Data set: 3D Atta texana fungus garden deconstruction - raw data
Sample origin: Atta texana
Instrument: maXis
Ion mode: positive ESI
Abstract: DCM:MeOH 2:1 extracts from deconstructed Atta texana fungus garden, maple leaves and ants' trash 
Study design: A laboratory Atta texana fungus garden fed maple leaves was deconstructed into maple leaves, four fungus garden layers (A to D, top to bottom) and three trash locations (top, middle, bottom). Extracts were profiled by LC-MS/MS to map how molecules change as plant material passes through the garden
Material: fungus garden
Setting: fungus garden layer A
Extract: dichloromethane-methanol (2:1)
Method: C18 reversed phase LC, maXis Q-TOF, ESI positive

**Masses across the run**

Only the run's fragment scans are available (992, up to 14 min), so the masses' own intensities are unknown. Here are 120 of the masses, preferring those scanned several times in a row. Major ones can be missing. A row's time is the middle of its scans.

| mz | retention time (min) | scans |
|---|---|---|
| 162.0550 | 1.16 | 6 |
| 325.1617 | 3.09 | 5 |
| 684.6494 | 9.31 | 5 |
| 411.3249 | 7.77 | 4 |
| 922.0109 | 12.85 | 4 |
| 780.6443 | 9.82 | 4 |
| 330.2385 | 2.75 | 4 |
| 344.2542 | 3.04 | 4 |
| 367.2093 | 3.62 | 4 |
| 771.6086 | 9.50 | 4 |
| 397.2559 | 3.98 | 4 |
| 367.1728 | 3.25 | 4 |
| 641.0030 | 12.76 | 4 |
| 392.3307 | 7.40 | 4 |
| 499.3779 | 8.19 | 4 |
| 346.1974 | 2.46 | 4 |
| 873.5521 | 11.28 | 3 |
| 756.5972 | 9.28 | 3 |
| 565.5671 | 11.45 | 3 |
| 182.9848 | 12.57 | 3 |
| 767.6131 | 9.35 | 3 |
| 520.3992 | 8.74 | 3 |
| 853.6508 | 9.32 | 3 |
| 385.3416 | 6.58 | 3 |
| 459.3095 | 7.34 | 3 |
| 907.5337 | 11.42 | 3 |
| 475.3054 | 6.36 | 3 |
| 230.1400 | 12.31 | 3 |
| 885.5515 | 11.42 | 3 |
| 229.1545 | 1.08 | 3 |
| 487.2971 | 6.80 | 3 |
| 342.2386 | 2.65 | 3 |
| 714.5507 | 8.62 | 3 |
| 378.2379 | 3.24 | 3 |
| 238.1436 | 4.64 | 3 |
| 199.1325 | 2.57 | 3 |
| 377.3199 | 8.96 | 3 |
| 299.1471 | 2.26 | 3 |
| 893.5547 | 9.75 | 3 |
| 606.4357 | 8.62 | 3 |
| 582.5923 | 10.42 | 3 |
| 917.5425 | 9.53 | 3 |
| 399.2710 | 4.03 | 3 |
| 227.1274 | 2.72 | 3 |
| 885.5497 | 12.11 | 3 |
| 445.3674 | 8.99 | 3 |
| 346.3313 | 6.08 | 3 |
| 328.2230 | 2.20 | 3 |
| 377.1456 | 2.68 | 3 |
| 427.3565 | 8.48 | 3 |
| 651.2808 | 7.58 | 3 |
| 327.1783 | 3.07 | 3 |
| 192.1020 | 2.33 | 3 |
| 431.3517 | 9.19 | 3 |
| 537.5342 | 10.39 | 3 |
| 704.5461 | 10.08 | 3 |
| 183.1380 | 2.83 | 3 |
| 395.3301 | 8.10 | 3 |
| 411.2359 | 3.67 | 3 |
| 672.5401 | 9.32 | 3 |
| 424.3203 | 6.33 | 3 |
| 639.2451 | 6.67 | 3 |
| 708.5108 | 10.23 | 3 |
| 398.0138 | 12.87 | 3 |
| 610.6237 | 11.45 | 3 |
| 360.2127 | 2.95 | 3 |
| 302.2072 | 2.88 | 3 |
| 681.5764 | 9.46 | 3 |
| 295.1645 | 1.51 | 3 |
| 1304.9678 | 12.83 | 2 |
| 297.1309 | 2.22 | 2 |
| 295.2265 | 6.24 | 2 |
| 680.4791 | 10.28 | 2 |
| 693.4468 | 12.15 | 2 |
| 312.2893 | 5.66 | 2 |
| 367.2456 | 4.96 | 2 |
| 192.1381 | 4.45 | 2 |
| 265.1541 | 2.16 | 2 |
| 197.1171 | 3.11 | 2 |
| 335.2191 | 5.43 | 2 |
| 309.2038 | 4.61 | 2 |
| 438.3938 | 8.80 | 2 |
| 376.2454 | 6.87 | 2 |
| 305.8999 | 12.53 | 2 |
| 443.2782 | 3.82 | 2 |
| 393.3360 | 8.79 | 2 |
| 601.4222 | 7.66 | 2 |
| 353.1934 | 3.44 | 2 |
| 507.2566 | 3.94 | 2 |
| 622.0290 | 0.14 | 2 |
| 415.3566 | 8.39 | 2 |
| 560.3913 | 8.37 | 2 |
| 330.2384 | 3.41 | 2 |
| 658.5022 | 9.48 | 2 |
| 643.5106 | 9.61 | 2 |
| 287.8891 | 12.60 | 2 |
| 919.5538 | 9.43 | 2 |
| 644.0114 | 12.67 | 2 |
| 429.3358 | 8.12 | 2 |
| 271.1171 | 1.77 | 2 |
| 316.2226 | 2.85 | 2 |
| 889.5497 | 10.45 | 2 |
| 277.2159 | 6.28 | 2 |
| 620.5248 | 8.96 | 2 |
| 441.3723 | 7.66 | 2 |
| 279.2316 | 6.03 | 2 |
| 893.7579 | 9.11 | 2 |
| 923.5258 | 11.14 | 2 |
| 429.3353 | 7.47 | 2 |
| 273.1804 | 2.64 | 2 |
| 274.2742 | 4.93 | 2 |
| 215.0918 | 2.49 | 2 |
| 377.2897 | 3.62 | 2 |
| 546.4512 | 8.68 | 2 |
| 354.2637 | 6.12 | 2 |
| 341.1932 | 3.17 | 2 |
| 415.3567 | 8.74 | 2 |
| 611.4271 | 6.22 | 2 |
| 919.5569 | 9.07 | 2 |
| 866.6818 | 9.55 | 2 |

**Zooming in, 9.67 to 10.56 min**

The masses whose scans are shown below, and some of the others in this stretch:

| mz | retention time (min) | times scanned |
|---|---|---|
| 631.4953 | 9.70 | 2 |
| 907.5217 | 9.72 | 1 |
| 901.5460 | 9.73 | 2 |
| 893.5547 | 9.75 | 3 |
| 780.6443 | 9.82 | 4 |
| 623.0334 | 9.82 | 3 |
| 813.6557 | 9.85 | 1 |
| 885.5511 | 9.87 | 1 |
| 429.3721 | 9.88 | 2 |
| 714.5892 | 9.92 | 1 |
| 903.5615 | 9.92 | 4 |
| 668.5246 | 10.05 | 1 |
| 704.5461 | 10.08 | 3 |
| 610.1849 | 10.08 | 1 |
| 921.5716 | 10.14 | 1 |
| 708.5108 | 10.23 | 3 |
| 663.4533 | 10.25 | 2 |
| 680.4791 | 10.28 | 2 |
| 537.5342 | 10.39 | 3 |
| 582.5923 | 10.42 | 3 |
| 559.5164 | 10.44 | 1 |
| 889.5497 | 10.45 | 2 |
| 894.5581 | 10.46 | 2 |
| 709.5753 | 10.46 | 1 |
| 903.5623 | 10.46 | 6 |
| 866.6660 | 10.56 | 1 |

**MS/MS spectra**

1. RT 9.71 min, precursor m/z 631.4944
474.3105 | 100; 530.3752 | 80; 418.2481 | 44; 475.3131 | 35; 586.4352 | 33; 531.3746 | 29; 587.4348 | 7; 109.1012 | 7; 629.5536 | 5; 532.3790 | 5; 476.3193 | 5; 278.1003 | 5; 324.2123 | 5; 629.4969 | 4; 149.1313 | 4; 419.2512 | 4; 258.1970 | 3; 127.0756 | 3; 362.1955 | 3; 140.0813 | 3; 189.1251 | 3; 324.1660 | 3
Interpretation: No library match. No confident formula. Losses from the precursor: C2H7N to 586.4352. Fragments with one fitting formula: 109.1012 C8H13+.

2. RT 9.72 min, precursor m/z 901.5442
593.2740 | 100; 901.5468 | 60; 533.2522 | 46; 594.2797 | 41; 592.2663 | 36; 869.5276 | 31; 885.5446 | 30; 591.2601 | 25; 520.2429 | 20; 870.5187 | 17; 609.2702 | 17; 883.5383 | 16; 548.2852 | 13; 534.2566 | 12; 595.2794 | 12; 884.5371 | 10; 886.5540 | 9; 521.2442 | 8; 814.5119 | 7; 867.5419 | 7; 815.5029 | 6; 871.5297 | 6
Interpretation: Ion formula probably C55H73N4O7+. A better scan would help confirm this. (p = 0.82).
Peak assignments:
  520.2429 C29H34N3O6+
  548.2852 C32H40N2O6+•
  591.2601 C35H35N4O5+
  592.2663 C37H38NO6+
  593.2740 C35H37N4O5+
  609.2702 C35H37N4O6+
  814.5119 C52H68N3O5+
  883.5383 C55H71N4O6+
  901.5468 precursor

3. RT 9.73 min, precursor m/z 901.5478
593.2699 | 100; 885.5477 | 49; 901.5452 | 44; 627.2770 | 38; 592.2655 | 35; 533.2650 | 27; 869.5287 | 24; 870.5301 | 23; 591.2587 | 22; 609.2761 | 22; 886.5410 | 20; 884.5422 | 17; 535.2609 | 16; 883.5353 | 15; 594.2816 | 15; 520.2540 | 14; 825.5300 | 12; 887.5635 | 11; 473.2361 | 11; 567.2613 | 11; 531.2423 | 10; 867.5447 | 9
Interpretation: Ion formula probably C55H73N4O7+. (p = 0.59). Likely class: Tetrapyrroles and derivatives.
Peak assignments:
  473.2361 C33H31NO2+•
  531.2423 C35H33NO4+•
  533.2650 C31H37N2O6+
  591.2587 C35H35N4O5+
  592.2655 C35H36N4O5+•
  594.2816 C35H38N4O5+•
  627.2770 C41H39O6+
  825.5300 C53H69N4O4+
  870.5301 C54H70N4O6+•
  883.5353 C55H71N4O6+
  884.5422 C55H72N4O6+•
  901.5452 precursor

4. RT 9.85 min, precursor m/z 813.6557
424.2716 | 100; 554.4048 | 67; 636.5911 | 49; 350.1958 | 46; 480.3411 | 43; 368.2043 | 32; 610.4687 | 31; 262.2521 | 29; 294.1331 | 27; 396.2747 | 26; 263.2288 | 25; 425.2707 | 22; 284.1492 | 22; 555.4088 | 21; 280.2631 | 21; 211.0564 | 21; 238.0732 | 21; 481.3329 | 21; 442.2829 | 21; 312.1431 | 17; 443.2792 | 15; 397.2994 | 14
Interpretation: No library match. No confident formula.

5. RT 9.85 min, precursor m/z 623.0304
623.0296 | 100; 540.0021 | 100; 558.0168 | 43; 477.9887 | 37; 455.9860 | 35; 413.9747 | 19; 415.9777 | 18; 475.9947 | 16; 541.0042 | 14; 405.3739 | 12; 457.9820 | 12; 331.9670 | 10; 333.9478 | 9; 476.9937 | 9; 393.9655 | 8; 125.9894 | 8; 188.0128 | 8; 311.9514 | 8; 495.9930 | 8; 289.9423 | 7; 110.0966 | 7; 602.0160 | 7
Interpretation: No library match. No confident formula. Fragments with one fitting formula: 110.0966 C7H12N+.

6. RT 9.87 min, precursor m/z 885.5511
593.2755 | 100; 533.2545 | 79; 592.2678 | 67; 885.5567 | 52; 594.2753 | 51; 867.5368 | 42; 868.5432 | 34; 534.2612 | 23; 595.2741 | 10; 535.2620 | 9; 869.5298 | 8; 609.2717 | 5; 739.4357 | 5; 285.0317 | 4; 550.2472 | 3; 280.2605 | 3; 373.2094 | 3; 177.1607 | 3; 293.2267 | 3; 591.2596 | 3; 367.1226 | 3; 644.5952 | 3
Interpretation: Ion formula probably C55H73N4O6+. A better scan would help confirm this. (p = 0.82).
Peak assignments:
  533.2545 C33H33N4O3+
  592.2678 C37H38NO6+
  593.2755 C35H37N4O5+
  595.2741 C40H37NO4+•
  609.2717 C35H37N4O6+
  739.4357 C50H59O5+
  885.5567 precursor

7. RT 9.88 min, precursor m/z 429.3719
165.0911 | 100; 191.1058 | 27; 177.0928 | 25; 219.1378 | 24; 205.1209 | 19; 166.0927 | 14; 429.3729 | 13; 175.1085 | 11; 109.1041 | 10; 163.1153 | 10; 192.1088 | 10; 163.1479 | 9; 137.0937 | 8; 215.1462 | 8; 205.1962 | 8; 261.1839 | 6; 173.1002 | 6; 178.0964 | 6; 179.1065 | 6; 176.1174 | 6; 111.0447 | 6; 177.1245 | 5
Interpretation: Composition C29H49O2+; not identified further. A better scan would help confirm this. (p = 0.95).
Peak assignments:
  111.0447 C6H7O2+
  163.1479 C12H19+
  165.0911 C10H13O2+
  179.1065 C11H15O2+
  191.1058 C12H15O2+
  219.1378 C14H19O2+
  261.1839 C17H25O2+
  429.3729 precursor

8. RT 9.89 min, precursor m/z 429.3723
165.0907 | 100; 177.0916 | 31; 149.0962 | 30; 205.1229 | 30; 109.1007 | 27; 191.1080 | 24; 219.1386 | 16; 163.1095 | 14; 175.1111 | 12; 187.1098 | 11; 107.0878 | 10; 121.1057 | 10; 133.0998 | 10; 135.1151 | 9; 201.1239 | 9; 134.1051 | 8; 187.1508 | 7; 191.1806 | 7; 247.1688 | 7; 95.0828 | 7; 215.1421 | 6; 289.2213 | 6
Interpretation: Composition C29H49O2+; not identified further. A better scan would help confirm this. (p = 0.95).
Peak assignments:
  109.1007 C8H13+
  149.0962 C10H13O+
  165.0907 C10H13O2+
  175.1111 C12H15O+
  177.0916 C11H13O2+
  205.1229 C13H17O2+
  215.1421 C15H19O+
  219.1386 C14H19O2+
  247.1688 C16H23O2+

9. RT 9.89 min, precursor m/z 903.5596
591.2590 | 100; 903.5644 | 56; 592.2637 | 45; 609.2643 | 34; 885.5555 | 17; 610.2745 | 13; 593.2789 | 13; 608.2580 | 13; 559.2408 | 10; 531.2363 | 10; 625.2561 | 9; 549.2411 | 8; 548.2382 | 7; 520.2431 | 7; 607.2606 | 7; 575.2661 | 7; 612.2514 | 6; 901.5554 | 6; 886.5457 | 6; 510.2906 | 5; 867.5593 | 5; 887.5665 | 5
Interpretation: C55H75N4O7+; most likely C55H74N4O7 as [M+H]+. No structure assigned. (p = 0.83).
Peak assignments:
  510.2906 C36H36N3+
  520.2431 C29H34N3O6+
  548.2382 C30H34N3O7+
  549.2411 C34H33N2O5+
  575.2661 C35H35N4O4+
  591.2590 C35H35N4O5+
  593.2789 C35H37N4O5+
  885.5555 C55H73N4O6+
  903.5644 precursor

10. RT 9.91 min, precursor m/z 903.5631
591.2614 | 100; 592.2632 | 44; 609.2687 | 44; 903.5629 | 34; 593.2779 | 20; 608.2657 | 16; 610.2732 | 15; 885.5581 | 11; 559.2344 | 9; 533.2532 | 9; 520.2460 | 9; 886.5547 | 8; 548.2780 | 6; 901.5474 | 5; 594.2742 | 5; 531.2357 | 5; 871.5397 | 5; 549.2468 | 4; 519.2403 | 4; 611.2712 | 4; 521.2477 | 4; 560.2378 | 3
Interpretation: C55H75N4O7+; most likely C55H74N4O7 as [M+H]+. No structure assigned. (p = 0.88). Likely class: Tetrapyrroles and derivatives.
Peak assignments:
  531.2357 C32H35O7+
  559.2344 C34H31N4O4+
  591.2614 C35H35N4O5+
  593.2779 C35H37N4O5+
  608.2657 C37H38NO7+
  609.2687 C35H37N4O6+
  871.5397 C54H71N4O6+
  903.5629 precursor

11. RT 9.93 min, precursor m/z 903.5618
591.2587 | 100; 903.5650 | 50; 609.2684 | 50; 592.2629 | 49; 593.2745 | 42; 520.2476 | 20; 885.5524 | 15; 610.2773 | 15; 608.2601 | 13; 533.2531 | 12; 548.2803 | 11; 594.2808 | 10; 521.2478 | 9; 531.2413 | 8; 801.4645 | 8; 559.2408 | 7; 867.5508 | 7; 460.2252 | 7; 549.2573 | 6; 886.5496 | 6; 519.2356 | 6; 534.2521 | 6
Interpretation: C55H75N4O7+; most likely C55H74N4O7 as [M+H]+. No structure assigned. (p = 0.87). Likely class: Tetrapyrroles and derivatives.
Peak assignments:
  519.2356 C31H35O7+
  520.2476 C34H34NO4+
  531.2413 C33H31N4O3+
  548.2803 C36H38NO4+
  549.2573 C31H37N2O7+
  591.2587 C35H35N4O5+
  593.2745 C35H37N4O5+
  608.2601 C35H36N4O6+•
  609.2684 C35H37N4O6+
  610.2773 C37H40NO7+
  885.5524 C55H73N4O6+
  903.5650 precursor

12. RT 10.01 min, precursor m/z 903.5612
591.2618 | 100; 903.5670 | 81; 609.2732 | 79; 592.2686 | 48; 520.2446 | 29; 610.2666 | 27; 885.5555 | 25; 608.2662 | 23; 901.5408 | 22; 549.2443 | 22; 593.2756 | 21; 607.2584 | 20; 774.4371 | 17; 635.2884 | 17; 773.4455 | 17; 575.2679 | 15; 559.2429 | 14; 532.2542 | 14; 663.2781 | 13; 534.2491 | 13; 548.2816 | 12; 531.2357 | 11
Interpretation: C55H75N4O7+; most likely C55H74N4O7 as [M+H]+. No structure assigned. (p = 0.82).
Peak assignments:
  520.2446 C29H34N3O6+
  531.2357 C32H35O7+
  532.2542 C31H36N2O6+•
  534.2491 C31H36NO7+
  548.2816 C36H38NO4+
  549.2443 C30H35N3O7+•
  559.2429 C32H35N2O7+
  575.2679 C35H35N4O4+
  591.2618 C35H35N4O5+
  592.2686 C37H38NO6+
  593.2756 C35H37N4O5+
  607.2584 C37H37NO7+•
  608.2662 C37H38NO7+
  609.2732 C35H37N4O6+
  610.2666 C36H38N2O7+•
  635.2884 C37H39N4O6+
  663.2781 C38H39N4O7+
  773.4455 C53H59NO4+•
  774.4371 C49H60NO7+
  885.5555 C55H73N4O6+
  903.5670 precursor

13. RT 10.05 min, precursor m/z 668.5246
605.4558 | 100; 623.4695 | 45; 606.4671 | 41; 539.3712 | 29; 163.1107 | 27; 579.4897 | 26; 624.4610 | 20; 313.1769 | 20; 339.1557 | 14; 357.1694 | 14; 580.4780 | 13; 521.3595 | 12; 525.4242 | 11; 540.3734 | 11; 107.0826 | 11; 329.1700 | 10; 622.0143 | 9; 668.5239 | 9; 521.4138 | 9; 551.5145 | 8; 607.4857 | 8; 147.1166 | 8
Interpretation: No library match. No confident formula. Losses from the precursor: C2H7N to 623.4695. Fragments with one fitting formula: 147.1166 C11H15+.

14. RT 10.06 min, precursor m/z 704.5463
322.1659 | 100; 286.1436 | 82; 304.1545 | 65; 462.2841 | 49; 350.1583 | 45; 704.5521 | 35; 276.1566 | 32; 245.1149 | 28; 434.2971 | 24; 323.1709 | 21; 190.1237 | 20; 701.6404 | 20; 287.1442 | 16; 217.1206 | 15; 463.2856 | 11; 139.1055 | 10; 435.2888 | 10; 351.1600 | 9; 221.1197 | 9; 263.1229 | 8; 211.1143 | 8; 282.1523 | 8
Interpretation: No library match. No confident formula.

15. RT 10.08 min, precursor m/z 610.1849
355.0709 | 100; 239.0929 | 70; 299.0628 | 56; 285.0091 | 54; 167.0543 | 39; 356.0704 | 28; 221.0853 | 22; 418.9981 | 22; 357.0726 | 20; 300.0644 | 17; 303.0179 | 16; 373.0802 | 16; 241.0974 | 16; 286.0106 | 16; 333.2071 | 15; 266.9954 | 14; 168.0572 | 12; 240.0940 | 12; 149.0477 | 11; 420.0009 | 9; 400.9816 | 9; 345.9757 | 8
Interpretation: Reads as siloxane background ion. A better scan would help confirm this. (p = 0.93)

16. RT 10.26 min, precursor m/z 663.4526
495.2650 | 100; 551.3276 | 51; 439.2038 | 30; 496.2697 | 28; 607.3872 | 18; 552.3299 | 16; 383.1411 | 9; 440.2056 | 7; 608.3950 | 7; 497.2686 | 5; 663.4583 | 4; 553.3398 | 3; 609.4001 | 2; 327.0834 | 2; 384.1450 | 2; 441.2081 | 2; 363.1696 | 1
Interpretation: Tris(2,4-di-tert-butylphenyl)phosphate, C42H63O4P, [M+H]+, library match (level 2). SMILES CC(C)(C)c1ccc(OP(=O)(Oc2ccc(C(C)(C)C)cc2C(C)(C)C)Oc2ccc(C(C)(C)C)cc2C(C)(C)C)c(C(C)(C)C)c1 No standard was run, so an isomer is possible.
Peak assignments:
  383.1411 C22H24O4P+
  439.2038 C26H32O4P+
  495.2650 C30H40O4P+
  551.3276 C34H48O4P+
  663.4583 precursor

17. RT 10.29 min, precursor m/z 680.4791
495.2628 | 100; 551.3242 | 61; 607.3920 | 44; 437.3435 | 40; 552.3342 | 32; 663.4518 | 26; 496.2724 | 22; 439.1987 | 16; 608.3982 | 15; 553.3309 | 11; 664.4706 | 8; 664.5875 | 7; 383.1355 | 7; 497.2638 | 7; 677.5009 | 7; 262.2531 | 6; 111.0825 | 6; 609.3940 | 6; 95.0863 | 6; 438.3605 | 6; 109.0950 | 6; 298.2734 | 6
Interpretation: Comes out with scan 16, and together they fit one molecule, C42H63O4P, as [M+H]+ there and [M+NH4]+ here. So this ion is probably C42H67NO4P+.

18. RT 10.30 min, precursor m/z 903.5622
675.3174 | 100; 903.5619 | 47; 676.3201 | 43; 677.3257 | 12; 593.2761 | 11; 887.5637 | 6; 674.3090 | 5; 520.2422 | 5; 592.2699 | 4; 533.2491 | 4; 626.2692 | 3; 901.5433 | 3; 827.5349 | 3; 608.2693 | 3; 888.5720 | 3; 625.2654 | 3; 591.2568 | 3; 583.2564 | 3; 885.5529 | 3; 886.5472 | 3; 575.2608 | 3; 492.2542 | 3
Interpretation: Ion formula probably C55H75N4O7+. A better scan would help confirm this. (p = 0.79).
Peak assignments:
  520.2422 C29H34N3O6+
  592.2699 C37H38NO6+
  593.2761 C35H37N4O5+
  674.3090 C42H44NO7+
  675.3174 C40H43N4O6+
  903.5619 precursor

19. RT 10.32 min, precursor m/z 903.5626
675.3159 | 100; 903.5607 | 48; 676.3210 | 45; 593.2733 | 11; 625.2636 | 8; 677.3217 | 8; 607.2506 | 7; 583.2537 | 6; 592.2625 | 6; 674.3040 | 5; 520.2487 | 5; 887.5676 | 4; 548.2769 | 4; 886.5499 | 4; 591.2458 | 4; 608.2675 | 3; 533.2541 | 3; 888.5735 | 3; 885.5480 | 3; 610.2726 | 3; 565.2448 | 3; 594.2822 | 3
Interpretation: Ion formula probably C55H75N4O7+. A better scan would help confirm this. (p = 0.79).
Peak assignments:
  520.2487 C34H34NO4+
  583.2537 C33H35N4O6+
  593.2733 C35H37N4O5+
  625.2636 C35H37N4O7+
  675.3159 C40H43N4O6+
  903.5607 precursor

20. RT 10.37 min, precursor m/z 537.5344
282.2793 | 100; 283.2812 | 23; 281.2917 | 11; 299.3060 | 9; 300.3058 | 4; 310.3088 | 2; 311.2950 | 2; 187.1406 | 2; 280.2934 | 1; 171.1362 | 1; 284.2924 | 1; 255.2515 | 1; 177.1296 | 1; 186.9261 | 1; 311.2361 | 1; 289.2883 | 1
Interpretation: [M+H]+ of C34H68N2O2; a weak lead is N-[2-(hexadecanoylamino)ethyl]hexadecanamide, CCCCCCCCCCCCCCCC(=O)NCCNC(=O)CCCCCCCCCCCCCCC or something close to it. (p = 0.68). Likely class: Fatty Acyls. A better scan would help confirm this.
Peak assignments:
  282.2793 C18H36NO+
  299.3060 C18H39N2O+

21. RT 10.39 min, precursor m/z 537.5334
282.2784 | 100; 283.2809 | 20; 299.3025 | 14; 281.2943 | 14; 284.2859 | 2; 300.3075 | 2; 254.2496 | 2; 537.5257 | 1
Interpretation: [M+H]+ of C34H68N2O2; a weak lead is N-[2-(hexadecanoylamino)ethyl]hexadecanamide, CCCCCCCCCCCCCCCC(=O)NCCNC(=O)CCCCCCCCCCCCCCC or something close to it. (p = 0.68).
Peak assignments:
  281.2943 C18H37N2+
  282.2784 C18H36NO+

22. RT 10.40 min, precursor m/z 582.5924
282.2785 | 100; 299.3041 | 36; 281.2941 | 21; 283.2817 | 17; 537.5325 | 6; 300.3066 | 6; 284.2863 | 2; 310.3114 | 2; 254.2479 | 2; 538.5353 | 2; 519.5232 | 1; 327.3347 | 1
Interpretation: [M+NH4]+ of C36H72N2O2; probably N-[2-(hexadecanoylamino)ethyl]octadecanamide, CCCCCCCCCCCCCCCCCC(=O)NCCNC(=O)CCCCCCCCCCCCCCC or a near isomer. (p = 0.71).
Peak assignments:
  281.2941 C18H37N2+
  282.2785 C18H36NO+
  537.5325 C34H69N2O2+

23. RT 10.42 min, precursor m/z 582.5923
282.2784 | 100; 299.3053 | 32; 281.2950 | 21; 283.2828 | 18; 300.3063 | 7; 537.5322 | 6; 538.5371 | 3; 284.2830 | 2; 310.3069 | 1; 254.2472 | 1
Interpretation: [M+NH4]+ of C36H72N2O2; probably N-[2-(hexadecanoylamino)ethyl]octadecanamide, CCCCCCCCCCCCCCCCCC(=O)NCCNC(=O)CCCCCCCCCCCCCCC or a near isomer. (p = 0.71).
Peak assignments:
  281.2950 C18H37N2+
  282.2784 C18H36NO+
  299.3053 C18H39N2O+

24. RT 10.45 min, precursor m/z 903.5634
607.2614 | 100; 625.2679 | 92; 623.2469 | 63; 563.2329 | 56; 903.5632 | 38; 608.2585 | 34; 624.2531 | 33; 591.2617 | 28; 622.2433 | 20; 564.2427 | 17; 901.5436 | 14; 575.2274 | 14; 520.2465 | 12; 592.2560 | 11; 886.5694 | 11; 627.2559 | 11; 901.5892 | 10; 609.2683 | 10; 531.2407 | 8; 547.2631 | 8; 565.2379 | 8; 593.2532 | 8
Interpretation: C55H75N4O7+; most likely C55H74N4O7 as [M+H]+. No structure assigned. (p = 0.79). Likely class: Tetrapyrroles and derivatives.
Structure candidates for C55H74N4O7 [M+H]+, most likely first:
  CCC1=C(C)C2=NC1=CC1=C(C)C3=C(O)C(O)(C(=O)OC)C(=C4NC(=CC5=NC(=C2)C(C(C)=O)=C5C)C(C)C4CCC(=O)OCC=C(C)CCCC(C)CCCC(C)CCCC(C)C)C3=N1 (0.07)
  C=Cc1c(C)c2cc3nc(c4c5nc(cc6[nH]c(cc1[nH]2)c(C)c6CC)C(C)=C5C(=O)OC4(O)C(=O)OC)C(CCC(=O)OCC=C(C)CCCC(C)CCCC(C)CCCC(C)C)C3C (0.06)
  other (0.87)
Peak assignments:
  531.2407 C33H31N4O3+
  563.2329 C35H33NO6+•
  575.2274 C34H31N4O5+
  591.2617 C35H35N4O5+
  592.2560 C36H36N2O6+•
  593.2532 C37H37O7+
  622.2433 C35H34N4O7+•
  623.2469 C35H35N4O7+
  625.2679 C35H37N4O7+
  903.5632 precursor

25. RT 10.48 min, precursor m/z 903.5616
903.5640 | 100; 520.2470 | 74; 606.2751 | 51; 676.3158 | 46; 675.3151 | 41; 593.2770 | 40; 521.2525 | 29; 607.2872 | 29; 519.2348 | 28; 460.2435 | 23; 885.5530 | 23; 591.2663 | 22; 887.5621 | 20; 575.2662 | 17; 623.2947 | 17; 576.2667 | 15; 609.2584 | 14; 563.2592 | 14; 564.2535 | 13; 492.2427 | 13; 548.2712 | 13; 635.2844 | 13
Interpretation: C55H75N4O7+; most likely C55H74N4O7 as [M+H]+. No structure assigned. (p = 0.74).
Peak assignments:
  460.2435 C24H34N3O6+
  492.2427 C35H30N3+
  519.2348 C29H33N3O6+•
  520.2470 C34H34NO4+
  564.2535 C36H36O6+•
  575.2662 C35H35N4O4+
  593.2770 C35H37N4O5+
  606.2751 C37H38N2O6+•
  609.2584 C36H37N2O7+
  635.2844 C37H39N4O6+
  675.3151 C40H43N4O6+
  676.3158 C41H44N2O7+•
  885.5530 C55H73N4O6+
  903.5640 precursor

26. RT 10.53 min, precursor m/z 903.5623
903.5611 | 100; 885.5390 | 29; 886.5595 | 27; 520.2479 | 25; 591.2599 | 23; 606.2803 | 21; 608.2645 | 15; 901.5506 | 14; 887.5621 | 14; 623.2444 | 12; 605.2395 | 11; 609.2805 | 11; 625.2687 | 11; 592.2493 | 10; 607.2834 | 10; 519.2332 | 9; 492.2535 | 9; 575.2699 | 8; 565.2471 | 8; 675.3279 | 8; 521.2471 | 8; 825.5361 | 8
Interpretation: C55H75N4O7+; most likely C55H74N4O7 as [M+H]+. No structure assigned. A better scan would help confirm this. (p = 0.77).
Peak assignments:
  492.2535 C33H34NO3+
  520.2479 C34H34NO4+
  565.2471 C33H33N4O5+
  591.2599 C35H35N4O5+
  605.2395 C35H33N4O6+
  608.2645 C37H38NO7+
  609.2805 C36H39N3O6+•
  625.2687 C35H37N4O7+
  675.3279 C41H45N3O6+•
  886.5595 C55H74N4O6+•
  903.5611 precursor

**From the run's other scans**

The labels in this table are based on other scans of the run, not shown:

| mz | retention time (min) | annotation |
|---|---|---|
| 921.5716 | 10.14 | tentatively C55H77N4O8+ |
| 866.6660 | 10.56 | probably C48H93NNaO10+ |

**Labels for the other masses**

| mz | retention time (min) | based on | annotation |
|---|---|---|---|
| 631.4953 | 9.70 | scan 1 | unassigned |
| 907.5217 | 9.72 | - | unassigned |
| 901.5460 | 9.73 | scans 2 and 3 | tentatively C55H73N4O7+ |
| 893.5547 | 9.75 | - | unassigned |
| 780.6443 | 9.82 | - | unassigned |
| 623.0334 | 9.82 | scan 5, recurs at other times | unassigned (perhaps background, or a peak's tail) |
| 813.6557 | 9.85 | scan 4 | unassigned |
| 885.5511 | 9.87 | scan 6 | tentatively C55H73N4O6+ |
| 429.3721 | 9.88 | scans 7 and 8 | probably C29H49O2+ |
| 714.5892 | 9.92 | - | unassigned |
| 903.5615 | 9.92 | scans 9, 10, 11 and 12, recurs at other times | probably C55H74N4O7 [M+H]+ (perhaps background, or a peak's tail) |
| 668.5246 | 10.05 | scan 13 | unassigned |
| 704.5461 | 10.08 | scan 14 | unassigned |
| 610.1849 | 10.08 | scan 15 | probably a siloxane background ion |
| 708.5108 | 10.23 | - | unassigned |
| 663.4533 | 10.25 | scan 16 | putatively Tris(2,4-di-tert-butylphenyl)phosphate, C42H63O4P [M+H]+, usually a lab contaminant |
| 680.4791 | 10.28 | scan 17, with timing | probably [M+NH4]+ of the molecule that gives 663.4533 (putatively Tris(2,4-di-tert-butylphenyl)phosphate), usually a lab contaminant |
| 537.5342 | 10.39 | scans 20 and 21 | tentatively N-[2-(hexadecanoylamino)ethyl]hexadecanamide or an isomer, C34H68N2O2 [M+H]+, usually a lab contaminant |
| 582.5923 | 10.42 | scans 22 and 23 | likely N-[2-(hexadecanoylamino)ethyl]octadecanamide or an isomer, C36H72N2O2 [M+NH4]+, usually a lab contaminant |
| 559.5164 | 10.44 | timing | probably [M+Na]+ of the molecule that gives 537.5342 (tentatively N-[2-(hexadecanoylamino)ethyl]hexadecanamide or an isomer), usually a lab contaminant |
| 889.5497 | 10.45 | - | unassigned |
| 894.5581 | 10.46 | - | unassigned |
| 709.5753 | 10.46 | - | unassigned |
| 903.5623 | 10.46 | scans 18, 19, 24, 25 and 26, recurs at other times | probably C55H74N4O7 [M+H]+ (perhaps background, or a peak's tail) |

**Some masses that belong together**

- At 10.25 min, 2 masses probably come from one molecule, putatively Tris(2,4-di-tert-butylphenyl)phosphate (C42H63O4P), usually a lab contaminant: 663.4533 [M+H]+ and 680.4791 [M+NH4]+.
- At 10.39 min, 2 masses probably come from one molecule, tentatively N-[2-(hexadecanoylamino)ethyl]hexadecanamide or an isomer (C34H68N2O2), usually a lab contaminant: 537.5342 [M+H]+ and 559.5164 [M+Na]+.